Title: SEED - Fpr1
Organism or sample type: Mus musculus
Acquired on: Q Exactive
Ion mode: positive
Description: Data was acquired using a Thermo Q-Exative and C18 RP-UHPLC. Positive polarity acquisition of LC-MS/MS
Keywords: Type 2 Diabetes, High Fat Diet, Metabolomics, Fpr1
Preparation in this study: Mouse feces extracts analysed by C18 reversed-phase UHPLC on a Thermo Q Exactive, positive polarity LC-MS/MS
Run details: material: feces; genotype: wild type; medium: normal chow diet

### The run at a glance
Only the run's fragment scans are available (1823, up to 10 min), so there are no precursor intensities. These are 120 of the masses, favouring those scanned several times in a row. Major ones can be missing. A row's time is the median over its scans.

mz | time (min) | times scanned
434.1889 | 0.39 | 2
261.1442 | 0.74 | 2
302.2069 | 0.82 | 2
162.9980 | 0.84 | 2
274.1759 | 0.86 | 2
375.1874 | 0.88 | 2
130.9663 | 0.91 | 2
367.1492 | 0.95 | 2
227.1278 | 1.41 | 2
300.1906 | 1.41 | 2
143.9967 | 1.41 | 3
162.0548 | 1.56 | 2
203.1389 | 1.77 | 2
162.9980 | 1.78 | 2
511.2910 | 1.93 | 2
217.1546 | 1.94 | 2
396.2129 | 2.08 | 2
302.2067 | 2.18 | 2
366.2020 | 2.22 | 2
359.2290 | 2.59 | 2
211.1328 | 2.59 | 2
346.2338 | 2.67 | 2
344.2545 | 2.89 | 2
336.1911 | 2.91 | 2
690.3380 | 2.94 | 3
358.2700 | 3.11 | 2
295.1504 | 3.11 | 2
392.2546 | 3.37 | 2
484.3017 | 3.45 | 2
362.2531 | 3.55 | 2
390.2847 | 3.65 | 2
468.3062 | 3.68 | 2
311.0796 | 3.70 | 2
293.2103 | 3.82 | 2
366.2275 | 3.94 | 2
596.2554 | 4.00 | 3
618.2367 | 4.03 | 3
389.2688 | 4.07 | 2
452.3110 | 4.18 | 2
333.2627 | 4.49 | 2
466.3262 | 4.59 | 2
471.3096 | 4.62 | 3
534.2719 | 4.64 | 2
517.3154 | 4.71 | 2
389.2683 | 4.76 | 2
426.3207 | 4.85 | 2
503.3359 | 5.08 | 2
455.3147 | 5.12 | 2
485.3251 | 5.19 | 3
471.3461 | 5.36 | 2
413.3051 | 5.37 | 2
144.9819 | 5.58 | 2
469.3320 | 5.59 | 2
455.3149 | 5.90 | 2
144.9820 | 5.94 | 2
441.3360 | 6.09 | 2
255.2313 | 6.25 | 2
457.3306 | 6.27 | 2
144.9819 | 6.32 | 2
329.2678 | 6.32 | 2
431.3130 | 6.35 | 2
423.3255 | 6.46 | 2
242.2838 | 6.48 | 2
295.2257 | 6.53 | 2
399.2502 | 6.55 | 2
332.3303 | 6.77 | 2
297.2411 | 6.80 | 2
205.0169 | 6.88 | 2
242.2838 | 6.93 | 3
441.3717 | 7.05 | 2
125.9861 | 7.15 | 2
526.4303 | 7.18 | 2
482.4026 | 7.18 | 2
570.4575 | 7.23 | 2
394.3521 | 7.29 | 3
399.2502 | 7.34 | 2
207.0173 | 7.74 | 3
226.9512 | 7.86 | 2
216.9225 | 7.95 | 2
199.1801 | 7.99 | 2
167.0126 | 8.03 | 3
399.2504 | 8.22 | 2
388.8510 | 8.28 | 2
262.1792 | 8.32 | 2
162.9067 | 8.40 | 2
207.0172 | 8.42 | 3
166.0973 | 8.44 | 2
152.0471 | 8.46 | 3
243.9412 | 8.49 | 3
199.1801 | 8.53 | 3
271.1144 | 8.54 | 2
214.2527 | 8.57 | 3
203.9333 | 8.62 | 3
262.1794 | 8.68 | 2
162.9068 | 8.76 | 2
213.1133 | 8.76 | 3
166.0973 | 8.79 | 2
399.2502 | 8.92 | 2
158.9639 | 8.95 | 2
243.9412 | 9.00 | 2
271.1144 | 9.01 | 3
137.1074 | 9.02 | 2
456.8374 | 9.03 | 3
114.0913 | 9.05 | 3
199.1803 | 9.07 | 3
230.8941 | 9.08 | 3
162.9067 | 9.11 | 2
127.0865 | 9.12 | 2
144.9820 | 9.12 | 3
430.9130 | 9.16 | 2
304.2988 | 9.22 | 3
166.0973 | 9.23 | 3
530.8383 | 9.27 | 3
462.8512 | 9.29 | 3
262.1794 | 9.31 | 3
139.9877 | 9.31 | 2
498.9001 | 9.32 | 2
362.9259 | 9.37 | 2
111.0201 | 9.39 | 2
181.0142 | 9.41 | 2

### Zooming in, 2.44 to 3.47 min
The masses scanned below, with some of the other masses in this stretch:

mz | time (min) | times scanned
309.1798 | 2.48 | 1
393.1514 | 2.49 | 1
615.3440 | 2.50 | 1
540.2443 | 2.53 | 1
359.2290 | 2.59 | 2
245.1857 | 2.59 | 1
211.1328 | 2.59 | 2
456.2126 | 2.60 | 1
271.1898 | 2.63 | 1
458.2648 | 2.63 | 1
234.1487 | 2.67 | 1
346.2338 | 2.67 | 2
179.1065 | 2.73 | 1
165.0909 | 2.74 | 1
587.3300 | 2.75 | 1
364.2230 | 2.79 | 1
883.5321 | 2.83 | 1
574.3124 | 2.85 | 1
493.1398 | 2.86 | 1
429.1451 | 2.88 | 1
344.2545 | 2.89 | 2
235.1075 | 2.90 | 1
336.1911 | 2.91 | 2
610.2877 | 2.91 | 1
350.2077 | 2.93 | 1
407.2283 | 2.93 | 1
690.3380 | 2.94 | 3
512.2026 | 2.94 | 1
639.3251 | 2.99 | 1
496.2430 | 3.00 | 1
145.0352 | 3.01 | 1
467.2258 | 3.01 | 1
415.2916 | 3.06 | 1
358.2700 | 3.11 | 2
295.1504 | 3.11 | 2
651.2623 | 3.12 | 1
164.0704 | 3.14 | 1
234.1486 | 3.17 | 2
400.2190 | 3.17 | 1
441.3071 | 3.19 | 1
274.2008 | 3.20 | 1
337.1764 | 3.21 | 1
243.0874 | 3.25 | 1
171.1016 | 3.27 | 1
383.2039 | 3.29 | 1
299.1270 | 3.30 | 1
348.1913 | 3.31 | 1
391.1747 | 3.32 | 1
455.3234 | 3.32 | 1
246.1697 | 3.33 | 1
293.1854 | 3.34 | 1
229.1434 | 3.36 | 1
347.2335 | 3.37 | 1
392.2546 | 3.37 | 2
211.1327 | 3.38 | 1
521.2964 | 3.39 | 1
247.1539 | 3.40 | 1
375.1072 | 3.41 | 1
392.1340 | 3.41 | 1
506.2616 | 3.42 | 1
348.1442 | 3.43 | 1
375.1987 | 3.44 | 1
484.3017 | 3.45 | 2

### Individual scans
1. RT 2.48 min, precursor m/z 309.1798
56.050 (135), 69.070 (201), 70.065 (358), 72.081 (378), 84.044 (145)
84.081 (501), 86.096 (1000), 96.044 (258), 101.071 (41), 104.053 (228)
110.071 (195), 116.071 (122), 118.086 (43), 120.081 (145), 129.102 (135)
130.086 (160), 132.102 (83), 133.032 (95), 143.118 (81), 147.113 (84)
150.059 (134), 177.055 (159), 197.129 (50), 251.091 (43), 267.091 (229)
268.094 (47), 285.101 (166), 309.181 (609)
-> C16H25N2O4+; most likely C16H24N2O4 as [M+H]+. No structure assigned.
Annotated peaks:
- 309.181: C16H25N2O4+ precursor
- 197.129: C10H17N2O2+
- 177.055: C10H9O3+
- 147.113: C6H15N2O2+
- 143.118: C7H15N2O+
- 132.102: C6H14NO2+
- 130.086: C6H12NO2+
- 129.102: C6H13N2O+
- 120.081: C8H10N+
- 118.086: C5H12NO2+
- 116.071: C5H10NO2+
- 101.071: C4H9N2O+
- 96.044: C5H6NO+
- 86.096: C5H12N+
- 84.081: C5H10N+
- 84.044: C4H6NO+
- 72.081: C4H10N+
- 70.065: C4H8N+
- 69.070: C5H9+
- 56.050: C3H6N+

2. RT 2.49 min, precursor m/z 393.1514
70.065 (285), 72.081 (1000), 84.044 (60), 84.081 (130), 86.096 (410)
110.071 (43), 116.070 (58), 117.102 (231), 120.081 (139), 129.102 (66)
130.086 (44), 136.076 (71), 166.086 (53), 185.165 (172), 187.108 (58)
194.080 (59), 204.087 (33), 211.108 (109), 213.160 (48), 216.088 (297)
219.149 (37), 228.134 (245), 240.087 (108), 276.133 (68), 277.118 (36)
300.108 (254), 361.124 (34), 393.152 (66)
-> Tentatively COC(=O)NC(C(=O)OC)C(O)Cc1c(C)nc2n(C)c3nc[nH]c3c(=O)n12 (C16H20N6O6, [M+H]+). A better scan would help confirm this.
Annotated peaks:
- 393.152: C16H21N6O6+ precursor
- 300.108: C14H14N5O3+
- 276.133: C14H18N3O3+
- 228.134: C10H18N3O3+
- 216.088: C10H10N5O+
- 211.108: C10H15N2O3+
- 194.080: C10H12NO3+
- 187.108: C8H15N2O3+
- 166.086: C9H12NO2+
- 136.076: C8H10NO+
- 130.086: C6H12NO2+
- 129.102: C6H13N2O+
- 120.081: C8H10N+
- 117.102: C5H13N2O+
- 116.070: C5H10NO2+
- 110.071: C5H8N3+
- 86.096: C5H12N+
- 84.081: C5H10N+
- 84.044: C4H6NO+
- 72.081: C4H10N+
- 70.065: C4H8N+
Chance of each structure for C16H20N6O6 [M+H]+:
- 59% COC(=O)NC(C(=O)OC)C(O)Cc1c(C)nc2n(C)c3nc[nH]c3c(=O)n12
- 41% none of these

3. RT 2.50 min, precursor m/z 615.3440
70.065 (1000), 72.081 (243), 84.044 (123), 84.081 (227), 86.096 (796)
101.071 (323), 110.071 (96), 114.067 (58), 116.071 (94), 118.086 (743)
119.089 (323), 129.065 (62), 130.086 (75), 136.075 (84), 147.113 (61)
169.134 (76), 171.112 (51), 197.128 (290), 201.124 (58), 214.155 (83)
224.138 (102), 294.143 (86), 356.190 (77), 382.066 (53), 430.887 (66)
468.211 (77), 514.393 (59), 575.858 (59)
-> By mass alone: 169.134 C9H17N2O+, 130.086 C6H12NO2+, 129.065 C5H9N2O2+, 118.086 C5H12NO2+, 116.071 C5H10NO2+, 110.071 C5H8N3+, 101.071 C4H9N2O+, 86.096 C5H12N+, 84.081 C5H10N+, 84.044 C4H6NO+, 72.081 C4H10N+, 70.065 C4H8N+. Commonly read as 86.096 (leucine or isoleucine immonium), 84.081 (lysine or pipecolate immonium), 70.065 (proline immonium), though other structures fit.

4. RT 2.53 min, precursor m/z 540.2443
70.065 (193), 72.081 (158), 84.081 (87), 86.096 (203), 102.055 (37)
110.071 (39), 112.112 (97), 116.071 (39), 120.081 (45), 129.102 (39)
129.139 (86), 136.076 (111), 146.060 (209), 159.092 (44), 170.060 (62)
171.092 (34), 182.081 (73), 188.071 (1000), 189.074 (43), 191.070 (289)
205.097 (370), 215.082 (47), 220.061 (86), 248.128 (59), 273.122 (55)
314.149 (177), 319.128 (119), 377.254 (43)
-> Tentative composition C27H34N5O7+.
Annotated peaks:
- 319.128: C16H19N2O5+
- 314.149: C17H20N3O3+
- 273.122: C15H17N2O3+
- 248.128: C14H18NO3+
- 215.082: C12H11N2O2+
- 205.097: C11H13N2O2+
- 191.070: C11H11O3+
- 188.071: C11H10NO2+
- 182.081: C9H12NO3+
- 170.060: C11H8NO+
- 159.092: C10H11N2+
- 146.060: C9H8NO+
- 136.076: C8H10NO+
- 129.139: C7H17N2+
- 120.081: C8H10N+
- 112.112: C7H14N+
- 86.096: C5H12N+
- 84.081: C5H10N+
- 72.081: C4H10N+
- 70.065: C4H8N+

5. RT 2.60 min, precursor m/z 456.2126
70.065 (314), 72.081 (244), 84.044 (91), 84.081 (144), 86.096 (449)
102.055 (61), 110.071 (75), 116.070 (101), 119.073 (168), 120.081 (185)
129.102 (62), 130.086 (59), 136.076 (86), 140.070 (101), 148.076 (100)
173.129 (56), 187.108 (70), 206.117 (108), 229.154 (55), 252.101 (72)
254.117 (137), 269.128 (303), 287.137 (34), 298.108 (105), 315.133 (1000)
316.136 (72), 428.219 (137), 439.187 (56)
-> [M+H]+ of C24H29N3O6; a weak lead is Renieramide, CC(C)CC1NC(=O)C(N)Cc2ccc(O)c(c2)Oc2ccc(cc2)CC(C(=O)O)NC1=O or something close to it.
Annotated peaks:
- 439.187: C24H27N2O6+
- 428.219: C23H30N3O5+
- 315.133: C17H19N2O4+
- 298.108: C17H16NO4+
- 269.128: C16H17N2O2+
- 254.117: C16H16NO2+
- 252.101: C16H14NO2+
- 229.154: C11H21N2O3+
- 206.117: C12H16NO2+
- 187.108: C8H15N2O3+
- 173.129: C8H17N2O2+
- 148.076: C9H10NO+
- 136.076: C8H10NO+
- 130.086: C6H12NO2+
- 129.102: C6H13N2O+
- 120.081: C8H10N+
- 119.073: C8H9N+•
- 116.070: C5H10NO2+
- 110.071: C5H8N3+
- 102.055: C4H8NO2+
- 86.096: C5H12N+
- 84.081: C5H10N+
- 84.044: C4H6NO+
- 72.081: C4H10N+
- 70.065: C4H8N+
Chance of each structure for C24H29N3O6 [M+H]+:
- 41% Renieramide, CC(C)CC1NC(=O)C(N)Cc2ccc(O)c(c2)Oc2ccc(cc2)CC(C(=O)O)NC1=O
- 3% CCC(C)C1NC(=O)C(N)Cc2ccc(O)c(c2)Oc2ccc(cc2)CC(C(=O)O)NC1=O (in silico)
- 56% none of these

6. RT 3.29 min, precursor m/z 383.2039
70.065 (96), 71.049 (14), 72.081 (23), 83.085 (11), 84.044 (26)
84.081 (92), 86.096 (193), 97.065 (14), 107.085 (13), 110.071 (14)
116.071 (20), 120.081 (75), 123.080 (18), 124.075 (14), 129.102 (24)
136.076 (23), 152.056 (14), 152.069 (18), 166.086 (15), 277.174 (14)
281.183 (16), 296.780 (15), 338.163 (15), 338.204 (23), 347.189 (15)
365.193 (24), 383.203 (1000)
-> Neutral losses: H2O to 365.193. By mass alone: 136.076 C8H10NO+, 129.102 C6H13N2O+, 120.081 C8H10N+, 116.071 C5H10NO2+, 110.071 C5H8N3+, 107.085 C8H11+, 97.065 C6H9O+, 86.096 C5H12N+, 84.081 C5H10N+, 84.044 C4H6NO+, 83.085 C6H11+, 72.081 C4H10N+, 71.049 C4H7O+, 70.065 C4H8N+. Commonly read as 120.081 (phenylalanine immonium), 86.096 (leucine or isoleucine immonium), 84.081 (lysine or pipecolate immonium), though other structures fit. Tentative formulas, best first: C16H27N6O5+ 0.11.

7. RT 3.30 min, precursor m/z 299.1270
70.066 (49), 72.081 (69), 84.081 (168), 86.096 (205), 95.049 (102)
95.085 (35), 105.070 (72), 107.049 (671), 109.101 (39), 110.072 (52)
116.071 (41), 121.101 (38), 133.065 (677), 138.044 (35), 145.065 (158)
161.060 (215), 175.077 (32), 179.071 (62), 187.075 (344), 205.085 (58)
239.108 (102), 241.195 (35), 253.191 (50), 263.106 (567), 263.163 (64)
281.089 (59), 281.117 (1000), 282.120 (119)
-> Neutral losses: H2O to 281.117, 2 H2O to 263.106. By mass alone: 107.049 C7H7O+, 105.070 C8H9+, 86.096 C5H12N+, 84.081 C5H10N+, 72.081 C4H10N+. Commonly read as 86.096 (leucine or isoleucine immonium), 84.081 (lysine or pipecolate immonium), though other structures fit. Tentative formulas, best first: C13H20ClN4O2+ 0.14.

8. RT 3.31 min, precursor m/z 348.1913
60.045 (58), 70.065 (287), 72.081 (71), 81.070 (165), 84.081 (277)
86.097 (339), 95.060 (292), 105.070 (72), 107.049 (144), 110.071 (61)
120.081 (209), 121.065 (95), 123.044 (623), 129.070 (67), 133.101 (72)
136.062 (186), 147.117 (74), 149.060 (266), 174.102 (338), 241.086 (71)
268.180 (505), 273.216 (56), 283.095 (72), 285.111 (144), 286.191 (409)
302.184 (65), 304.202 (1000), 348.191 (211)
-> Tentative composition C18H26N3O4+.
Annotated peaks:
- 348.191: C18H26N3O4+ precursor
- 304.202: C17H26N3O2+
- 286.191: C17H24N3O+
- 268.180: C17H22N3+
- 241.086: C15H13O3+
- 174.102: C10H12N3+
- 149.060: C9H9O2+
- 147.117: C11H15+
- 133.101: C10H13+
- 129.070: C10H9+
- 123.044: C7H7O2+
- 121.065: C8H9O+
- 120.081: C8H10N+
- 110.071: C5H8N3+
- 107.049: C7H7O+
- 105.070: C8H9+
- 95.060: C5H7N2+
- 86.097: C5H12N+
- 84.081: C5H10N+
- 81.070: C6H9+
- 72.081: C4H10N+
- 70.065: C4H8N+
- 60.045: C2H6NO+

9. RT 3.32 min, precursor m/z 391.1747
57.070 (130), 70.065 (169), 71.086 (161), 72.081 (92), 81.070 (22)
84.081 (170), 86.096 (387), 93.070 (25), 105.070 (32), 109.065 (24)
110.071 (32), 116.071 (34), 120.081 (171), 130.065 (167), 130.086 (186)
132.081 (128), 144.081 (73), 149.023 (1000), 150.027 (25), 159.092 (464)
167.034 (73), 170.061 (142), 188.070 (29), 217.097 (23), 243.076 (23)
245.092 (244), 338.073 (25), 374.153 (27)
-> Formula C22H22N4O3, ion [M+H]+. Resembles H-trp-trp-oh (C(Cc1c[nH]c2ccccc12)(NC(=O)C(N)Cc1c[nH]c2ccccc12)C(=O)O) but not peak for peak; possibly an isomer.
Annotated peaks:
- 245.092: C13H13N2O3+
- 243.076: C13H11N2O3+
- 217.097: C12H13N2O2+
- 188.070: C11H10NO2+
- 170.061: C11H8NO+
- 159.092: C10H11N2+
- 149.023: C8H5O3+
- 144.081: C10H10N+
- 132.081: C9H10N+
- 130.086: C6H12NO2+
- 130.065: C9H8N+
- 120.081: C8H10N+
- 116.071: C5H10NO2+
- 86.096: C5H12N+
- 84.081: C5H10N+
- 72.081: C4H10N+
- 71.086: C5H11+
- 70.065: C4H8N+
- 57.070: C4H9+

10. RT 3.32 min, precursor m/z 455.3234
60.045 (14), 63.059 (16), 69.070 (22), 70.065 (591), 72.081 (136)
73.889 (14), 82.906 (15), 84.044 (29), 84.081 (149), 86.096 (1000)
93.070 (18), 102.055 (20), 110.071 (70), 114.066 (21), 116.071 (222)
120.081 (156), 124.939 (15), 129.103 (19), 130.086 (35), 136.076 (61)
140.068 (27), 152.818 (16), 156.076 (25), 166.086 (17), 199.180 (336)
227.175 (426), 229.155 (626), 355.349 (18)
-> Ion formula C23H43N4O5+; adduct and structure open.
Annotated peaks:
- 229.155: C11H21N2O3+
- 227.175: C12H23N2O2+
- 199.180: C11H23N2O+
- 136.076: C8H10NO+
- 120.081: C8H10N+
- 116.071: C5H10NO2+
- 110.071: C5H8N3+
- 86.096: C5H12N+
- 84.081: C5H10N+
- 72.081: C4H10N+
- 70.065: C4H8N+

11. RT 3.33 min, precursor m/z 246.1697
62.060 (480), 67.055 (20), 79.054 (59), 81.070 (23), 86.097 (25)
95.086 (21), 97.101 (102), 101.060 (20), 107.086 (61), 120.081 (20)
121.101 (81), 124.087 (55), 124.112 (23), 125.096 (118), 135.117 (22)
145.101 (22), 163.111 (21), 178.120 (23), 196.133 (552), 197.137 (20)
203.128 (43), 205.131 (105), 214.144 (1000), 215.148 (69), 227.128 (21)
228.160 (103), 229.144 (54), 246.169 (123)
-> Ion formula C12H24NO4+; adduct and structure open.
Annotated peaks:
- 246.169: C12H24NO4+ precursor
- 229.144: C12H21O4+
- 228.160: C12H22NO3+
- 214.144: C11H20NO3+
- 203.128: C10H19O4+
- 196.133: C11H18NO2+
- 125.096: C8H13O+
- 121.101: C9H13+
- 107.086: C8H11+
- 97.101: C7H13+
- 79.054: C6H7+
- 62.060: C2H8NO+

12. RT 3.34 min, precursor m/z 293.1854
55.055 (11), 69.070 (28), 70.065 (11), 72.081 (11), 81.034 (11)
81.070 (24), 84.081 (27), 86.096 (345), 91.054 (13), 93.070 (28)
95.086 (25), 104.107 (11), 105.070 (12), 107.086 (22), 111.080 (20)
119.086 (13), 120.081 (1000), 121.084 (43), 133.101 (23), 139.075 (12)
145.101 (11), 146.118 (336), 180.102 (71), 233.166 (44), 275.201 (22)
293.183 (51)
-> C16H25N2O3+; most likely C16H24N2O3 as [M+H]+. No structure assigned.
Annotated peaks:
- 293.183: C16H25N2O3+ precursor
- 233.166: C14H21N2O+
- 180.102: C10H14NO2+
- 146.118: C7H16NO2+
- 120.081: C8H10N+
- 86.096: C5H12N+
Chance of each structure for C16H24N2O3 [M+H]+:
- 46% COC(=O)C(CC(C)C)NC(=O)C(N)Cc1ccccc1
- 7% COC(=O)C(Cc1ccccc1)NC(=O)C(N)CC(C)C
- 3% CCC(C)C(NC(=O)C(N)Cc1ccccc1)C(=O)OC (in silico)
- 44% none of these

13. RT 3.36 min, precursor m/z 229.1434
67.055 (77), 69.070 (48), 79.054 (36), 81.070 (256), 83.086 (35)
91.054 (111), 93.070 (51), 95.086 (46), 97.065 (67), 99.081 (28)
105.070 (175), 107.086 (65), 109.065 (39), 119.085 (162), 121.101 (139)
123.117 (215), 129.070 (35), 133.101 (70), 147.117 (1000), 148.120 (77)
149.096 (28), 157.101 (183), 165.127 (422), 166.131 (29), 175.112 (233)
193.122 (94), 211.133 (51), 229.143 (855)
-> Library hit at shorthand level: FA 12:2;O2 | C12H20O4 | [M+H]+.
Annotated peaks:
- 229.143: C12H21O4+ precursor
- 193.122: C12H17O2+
- 175.112: C12H15O+
- 165.127: C11H17O+
- 157.101: C12H13+
- 147.117: C11H15+
- 133.101: C10H13+
- 129.070: C10H9+
- 123.117: C9H15+
- 121.101: C9H13+
- 119.085: C9H11+
- 109.065: C7H9O+
- 107.086: C8H11+
- 105.070: C8H9+
- 99.081: C6H11O+
- 97.065: C6H9O+
- 95.086: C7H11+
- 93.070: C7H9+
- 91.054: C7H7+
- 83.086: C6H11+
- 81.070: C6H9+
- 79.054: C6H7+
- 69.070: C5H9+
- 67.055: C5H7+

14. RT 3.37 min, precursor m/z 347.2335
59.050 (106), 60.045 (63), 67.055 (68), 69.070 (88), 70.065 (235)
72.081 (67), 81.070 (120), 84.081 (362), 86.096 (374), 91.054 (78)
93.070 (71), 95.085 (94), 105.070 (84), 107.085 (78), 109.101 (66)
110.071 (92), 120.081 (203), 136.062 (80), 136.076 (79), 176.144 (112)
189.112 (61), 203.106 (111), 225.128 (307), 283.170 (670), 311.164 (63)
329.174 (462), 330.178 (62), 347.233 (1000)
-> Tentative composition C20H31N2O3+. A better scan would help confirm this.
Annotated peaks:
- 347.233: C20H31N2O3+ precursor
- 283.170: C19H23O2+
- 203.106: C13H15O2+
- 176.144: C12H18N+
- 136.076: C8H10NO+
- 120.081: C8H10N+
- 109.101: C8H13+
- 107.085: C8H11+
- 105.070: C8H9+
- 95.085: C7H11+
- 93.070: C7H9+
- 91.054: C7H7+
- 86.096: C5H12N+
- 84.081: C5H10N+
- 81.070: C6H9+
- 72.081: C4H10N+
- 70.065: C4H8N+
- 69.070: C5H9+
- 67.055: C5H7+
- 60.045: C2H6NO+
- 59.050: C3H7O+

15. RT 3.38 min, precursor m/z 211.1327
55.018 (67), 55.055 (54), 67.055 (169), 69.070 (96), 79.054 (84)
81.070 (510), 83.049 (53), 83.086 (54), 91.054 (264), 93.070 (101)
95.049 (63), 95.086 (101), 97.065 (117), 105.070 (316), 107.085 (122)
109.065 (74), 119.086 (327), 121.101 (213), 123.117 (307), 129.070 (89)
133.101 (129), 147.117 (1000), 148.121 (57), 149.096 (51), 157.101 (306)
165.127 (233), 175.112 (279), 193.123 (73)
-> Elutes with scan 13, and the two masses fit one molecule, C12H20O4, as [M+H]+ there and [M+H-H2O]+ here. So this ion is probably C12H19O3+.
Annotated peaks:
- 193.123: C12H17O2+
- 175.112: C12H15O+
- 165.127: C11H17O+
- 157.101: C12H13+
- 149.096: C10H13O+
- 147.117: C11H15+
- 133.101: C10H13+
- 129.070: C10H9+
- 123.117: C9H15+
- 121.101: C9H13+
- 119.086: C9H11+
- 109.065: C7H9O+
- 107.085: C8H11+
- 105.070: C8H9+
- 97.065: C6H9O+
- 95.086: C7H11+
- 95.049: C6H7O+
- 93.070: C7H9+
- 91.054: C7H7+
- 83.086: C6H11+
- 83.049: C5H7O+
- 81.070: C6H9+
- 79.054: C6H7+
- 69.070: C5H9+
- 67.055: C5H7+
- 55.055: C4H7+
- 55.018: C3H3O+

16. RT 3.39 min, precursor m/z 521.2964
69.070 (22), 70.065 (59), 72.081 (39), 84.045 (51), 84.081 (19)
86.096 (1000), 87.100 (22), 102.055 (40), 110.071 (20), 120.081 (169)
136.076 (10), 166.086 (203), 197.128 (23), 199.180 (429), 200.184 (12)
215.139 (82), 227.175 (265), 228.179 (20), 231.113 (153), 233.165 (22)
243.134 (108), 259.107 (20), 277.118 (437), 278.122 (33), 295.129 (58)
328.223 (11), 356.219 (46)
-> C26H41N4O7+; most likely C26H40N4O7 as [M+H]+. No structure assigned.
Annotated peaks:
- 356.219: C17H30N3O5+
- 295.129: C14H19N2O5+
- 277.118: C14H17N2O4+
- 243.134: C11H19N2O4+
- 231.113: C13H15N2O2+
- 227.175: C12H23N2O2+
- 215.139: C10H19N2O3+
- 199.180: C11H23N2O+
- 166.086: C9H12NO2+
- 120.081: C8H10N+
- 102.055: C4H8NO2+
- 86.096: C5H12N+
- 84.045: C4H6NO+
- 70.065: C4H8N+
Chance of each structure for C26H40N4O7 [M+H]+:
- 11% CCC(C)C(N)C(=O)NC(C(=O)NC(CCC(=O)O)C(=O)NC(Cc1ccccc1)C(=O)O)C(C)CC (in silico)
- 4% CCC(C)C(N)C(=O)NC(CC(C)C)C(=O)NC(CCC(=O)O)C(=O)NC(Cc1ccccc1)C(=O)O (in silico)
- 4% CCC(C)C(NC(=O)C(N)CC(C)C)C(=O)NC(CCC(=O)O)C(=O)NC(Cc1ccccc1)C(=O)O (in silico)
- 81% none of these

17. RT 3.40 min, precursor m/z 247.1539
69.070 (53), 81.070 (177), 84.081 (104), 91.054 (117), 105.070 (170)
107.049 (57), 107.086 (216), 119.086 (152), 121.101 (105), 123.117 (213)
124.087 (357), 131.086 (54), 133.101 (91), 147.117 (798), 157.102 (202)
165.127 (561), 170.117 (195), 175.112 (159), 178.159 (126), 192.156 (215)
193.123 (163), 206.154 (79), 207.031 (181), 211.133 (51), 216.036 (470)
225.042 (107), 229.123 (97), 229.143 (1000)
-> Formula only (level 4): C12H22O5, [M+H]+.
Annotated peaks:
- 229.143: C12H21O4+
- 211.133: C12H19O3+
- 193.123: C12H17O2+
- 175.112: C12H15O+
- 165.127: C11H17O+
- 157.102: C12H13+
- 147.117: C11H15+
- 133.101: C10H13+
- 131.086: C10H11+
- 123.117: C9H15+
- 121.101: C9H13+
- 119.086: C9H11+
- 107.086: C8H11+
- 107.049: C7H7O+
- 105.070: C8H9+
- 91.054: C7H7+
- 81.070: C6H9+
- 69.070: C5H9+

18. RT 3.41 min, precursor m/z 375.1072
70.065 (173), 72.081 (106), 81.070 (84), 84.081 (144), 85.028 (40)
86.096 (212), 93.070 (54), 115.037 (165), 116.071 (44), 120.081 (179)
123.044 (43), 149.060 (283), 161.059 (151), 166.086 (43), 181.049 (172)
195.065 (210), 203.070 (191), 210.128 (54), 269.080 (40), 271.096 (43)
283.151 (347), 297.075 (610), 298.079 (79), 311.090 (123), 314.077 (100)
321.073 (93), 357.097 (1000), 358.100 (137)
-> Neutral losses: H2O to 357.097. By mass alone: 120.081 C8H10N+, 93.070 C7H9+, 86.096 C5H12N+, 84.081 C5H10N+, 81.070 C6H9+, 72.081 C4H10N+, 70.065 C4H8N+. Commonly read as 120.081 (phenylalanine immonium), 86.096 (leucine or isoleucine immonium), 70.065 (proline immonium), though other structures fit.

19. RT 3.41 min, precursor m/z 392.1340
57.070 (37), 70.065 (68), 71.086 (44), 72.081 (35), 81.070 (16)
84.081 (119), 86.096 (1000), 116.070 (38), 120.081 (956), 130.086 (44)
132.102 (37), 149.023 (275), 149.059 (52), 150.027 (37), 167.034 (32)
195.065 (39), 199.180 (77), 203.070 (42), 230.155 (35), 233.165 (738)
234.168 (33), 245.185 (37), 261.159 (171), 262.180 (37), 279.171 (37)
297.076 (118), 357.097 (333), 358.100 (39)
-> Ion formula C19H22NO8+; adduct and structure open.
Annotated peaks:
- 357.097: C19H17O7+
- 297.076: C17H13O5+
- 203.070: C12H11O3+
- 149.059: C9H9O2+
- 149.023: C8H5O3+
- 71.086: C5H11+

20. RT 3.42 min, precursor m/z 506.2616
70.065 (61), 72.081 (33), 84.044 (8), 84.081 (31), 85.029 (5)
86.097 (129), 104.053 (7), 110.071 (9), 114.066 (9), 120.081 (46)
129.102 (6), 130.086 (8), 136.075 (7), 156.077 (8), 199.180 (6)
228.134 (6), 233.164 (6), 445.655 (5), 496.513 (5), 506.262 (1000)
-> Tentatively CC(=O)NCCCCN(CCCNC(=O)CCc1ccc(O)cc1)C(=O)CCc1ccc(O)cc1 (C27H37N3O5, [M+Na]+). This ion alone may not settle the call.
Annotated peaks:
- 506.262: C27H37N3NaO5+ precursor
- 228.134: C10H18N3O3+
- 199.180: C11H23N2O+
- 156.077: C6H10N3O2+
- 136.075: C8H10NO+
- 130.086: C6H12NO2+
- 129.102: C6H13N2O+
- 120.081: C8H10N+
- 114.066: C4H8N3O+
- 110.071: C5H8N3+
- 86.097: C5H12N+
- 85.029: C4H5O2+
- 84.081: C5H10N+
- 84.044: C4H6NO+
- 72.081: C4H10N+
- 70.065: C4H8N+

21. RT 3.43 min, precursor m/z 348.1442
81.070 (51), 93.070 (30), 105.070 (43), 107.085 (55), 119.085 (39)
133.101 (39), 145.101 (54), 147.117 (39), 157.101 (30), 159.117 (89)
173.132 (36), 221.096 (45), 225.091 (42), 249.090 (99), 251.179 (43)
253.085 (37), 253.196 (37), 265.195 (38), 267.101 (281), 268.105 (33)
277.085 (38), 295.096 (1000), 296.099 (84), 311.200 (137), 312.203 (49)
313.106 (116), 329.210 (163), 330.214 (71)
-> C18H22NO6+; most likely C18H18O6 as [M+NH4]+. No structure assigned.
Annotated peaks:
- 313.106: C18H17O5+
- 295.096: C18H15O4+
- 267.101: C17H15O3+
- 249.090: C17H13O2+
- 225.091: C15H13O2+
- 221.096: C16H13O+
- 159.117: C12H15+
- 145.101: C11H13+
- 107.085: C8H11+
- 105.070: C8H9+
- 81.070: C6H9+

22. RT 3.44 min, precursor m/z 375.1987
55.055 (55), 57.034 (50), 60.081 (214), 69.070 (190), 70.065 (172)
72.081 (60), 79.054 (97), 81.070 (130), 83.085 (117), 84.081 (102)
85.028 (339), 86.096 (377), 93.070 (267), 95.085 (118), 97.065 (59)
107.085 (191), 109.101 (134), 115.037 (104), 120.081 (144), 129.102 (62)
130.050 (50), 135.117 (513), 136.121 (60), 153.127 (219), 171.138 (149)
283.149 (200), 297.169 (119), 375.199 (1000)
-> By mass alone: 135.117 C10H15+, 130.050 C5H8NO3+, 120.081 C8H10N+, 109.101 C8H13+, 107.085 C8H11+, 97.065 C6H9O+, 95.085 C7H11+, 93.070 C7H9+, 86.096 C5H12N+, 85.028 C4H5O2+, 84.081 C5H10N+, 83.085 C6H11+, 81.070 C6H9+, 79.054 C6H7+, 72.081 C4H10N+, 70.065 C4H8N+, 69.070 C5H9+, 60.081 C3H10N+, 57.034 C3H5O+, 55.055 C4H7+. Commonly read as 120.081 (phenylalanine immonium), 86.096 (leucine or isoleucine immonium), 85.028 (the acylcarnitine marker), though other structures fit.

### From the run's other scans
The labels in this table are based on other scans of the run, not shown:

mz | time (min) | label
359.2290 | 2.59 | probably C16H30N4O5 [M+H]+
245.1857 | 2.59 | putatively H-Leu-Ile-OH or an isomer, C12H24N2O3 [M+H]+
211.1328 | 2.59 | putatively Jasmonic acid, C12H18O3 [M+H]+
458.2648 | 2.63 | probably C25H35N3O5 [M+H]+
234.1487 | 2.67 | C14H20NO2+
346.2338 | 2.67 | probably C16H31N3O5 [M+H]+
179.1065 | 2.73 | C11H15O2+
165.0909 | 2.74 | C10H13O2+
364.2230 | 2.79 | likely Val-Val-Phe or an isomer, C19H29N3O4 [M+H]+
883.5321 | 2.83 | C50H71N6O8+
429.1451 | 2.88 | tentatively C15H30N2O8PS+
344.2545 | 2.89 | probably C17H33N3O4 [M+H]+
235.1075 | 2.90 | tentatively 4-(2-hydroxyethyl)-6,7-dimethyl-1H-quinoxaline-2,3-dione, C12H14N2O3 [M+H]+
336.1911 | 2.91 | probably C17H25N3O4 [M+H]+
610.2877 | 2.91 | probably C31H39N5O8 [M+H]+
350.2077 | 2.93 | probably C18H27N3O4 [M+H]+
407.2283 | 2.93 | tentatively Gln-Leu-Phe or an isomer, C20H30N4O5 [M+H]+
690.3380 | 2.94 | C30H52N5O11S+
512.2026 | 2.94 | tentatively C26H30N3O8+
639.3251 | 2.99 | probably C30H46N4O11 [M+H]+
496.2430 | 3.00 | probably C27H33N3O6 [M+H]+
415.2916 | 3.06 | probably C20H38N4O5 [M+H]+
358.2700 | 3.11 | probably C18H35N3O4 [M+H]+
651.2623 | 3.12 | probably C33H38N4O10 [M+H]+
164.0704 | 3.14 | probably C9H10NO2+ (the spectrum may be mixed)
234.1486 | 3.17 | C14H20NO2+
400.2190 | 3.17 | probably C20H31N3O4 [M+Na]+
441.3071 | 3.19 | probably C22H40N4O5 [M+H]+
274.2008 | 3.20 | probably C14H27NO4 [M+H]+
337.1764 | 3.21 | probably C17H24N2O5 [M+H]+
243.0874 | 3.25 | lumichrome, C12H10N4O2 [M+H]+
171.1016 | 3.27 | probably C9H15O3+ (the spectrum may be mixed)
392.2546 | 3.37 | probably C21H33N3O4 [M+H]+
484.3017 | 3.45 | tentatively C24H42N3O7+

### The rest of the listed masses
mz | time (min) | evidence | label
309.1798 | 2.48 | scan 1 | probably C16H24N2O4 [M+H]+
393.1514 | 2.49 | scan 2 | tentatively COC(=O)NC(C(=O)OC)C(O)Cc1c(C)nc2n(C)c3nc[nH]c3c(=O)n12, C16H20N6O6 [M+H]+
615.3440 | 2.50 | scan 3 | not assigned
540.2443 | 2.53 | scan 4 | tentatively C27H34N5O7+
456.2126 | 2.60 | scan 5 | tentatively Renieramide or an isomer, C24H29N3O6 [M+H]+
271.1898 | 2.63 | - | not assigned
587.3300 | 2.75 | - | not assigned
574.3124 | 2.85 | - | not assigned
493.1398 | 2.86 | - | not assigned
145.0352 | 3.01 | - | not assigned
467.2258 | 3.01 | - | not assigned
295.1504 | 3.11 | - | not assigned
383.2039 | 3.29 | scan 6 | not assigned
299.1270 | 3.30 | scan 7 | not assigned
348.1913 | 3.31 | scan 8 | tentatively C18H26N3O4+
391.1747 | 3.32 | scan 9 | tentatively H-trp-trp-oh or an isomer, C22H22N4O3 [M+H]+
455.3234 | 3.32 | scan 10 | C23H43N4O5+
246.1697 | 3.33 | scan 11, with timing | probably [M+NH4]+ of the molecule that gives 229.1434 (putatively FA 12:2;O2)
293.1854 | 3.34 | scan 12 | probably C16H24N2O3 [M+H]+
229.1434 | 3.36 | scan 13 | putatively FA 12:2;O2, C12H20O4 [M+H]+
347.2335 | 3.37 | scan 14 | tentatively C20H31N2O3+
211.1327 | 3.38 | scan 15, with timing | probably [M+H-H2O]+ of the molecule that gives 229.1434 (putatively FA 12:2;O2)
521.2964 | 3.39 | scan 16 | probably C26H40N4O7 [M+H]+
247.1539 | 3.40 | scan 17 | probably C12H22O5 [M+H]+
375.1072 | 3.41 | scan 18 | not assigned
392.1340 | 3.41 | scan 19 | C19H22NO8+
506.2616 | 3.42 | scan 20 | tentatively CC(=O)NCCCCN(CCCNC(=O)CCc1ccc(O)cc1)C(=O)CCc1ccc(O)cc1, C27H37N3O5 [M+Na]+
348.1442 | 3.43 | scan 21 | probably C18H18O6 [M+NH4]+
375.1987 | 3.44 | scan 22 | not assigned

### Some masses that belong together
- At 3.36 min, 3 masses probably come from one molecule, putatively FA 12:2;O2 (C12H20O4): 229.1434 [M+H]+, 246.1697 [M+NH4]+ and 211.1327 [M+H-H2O]+.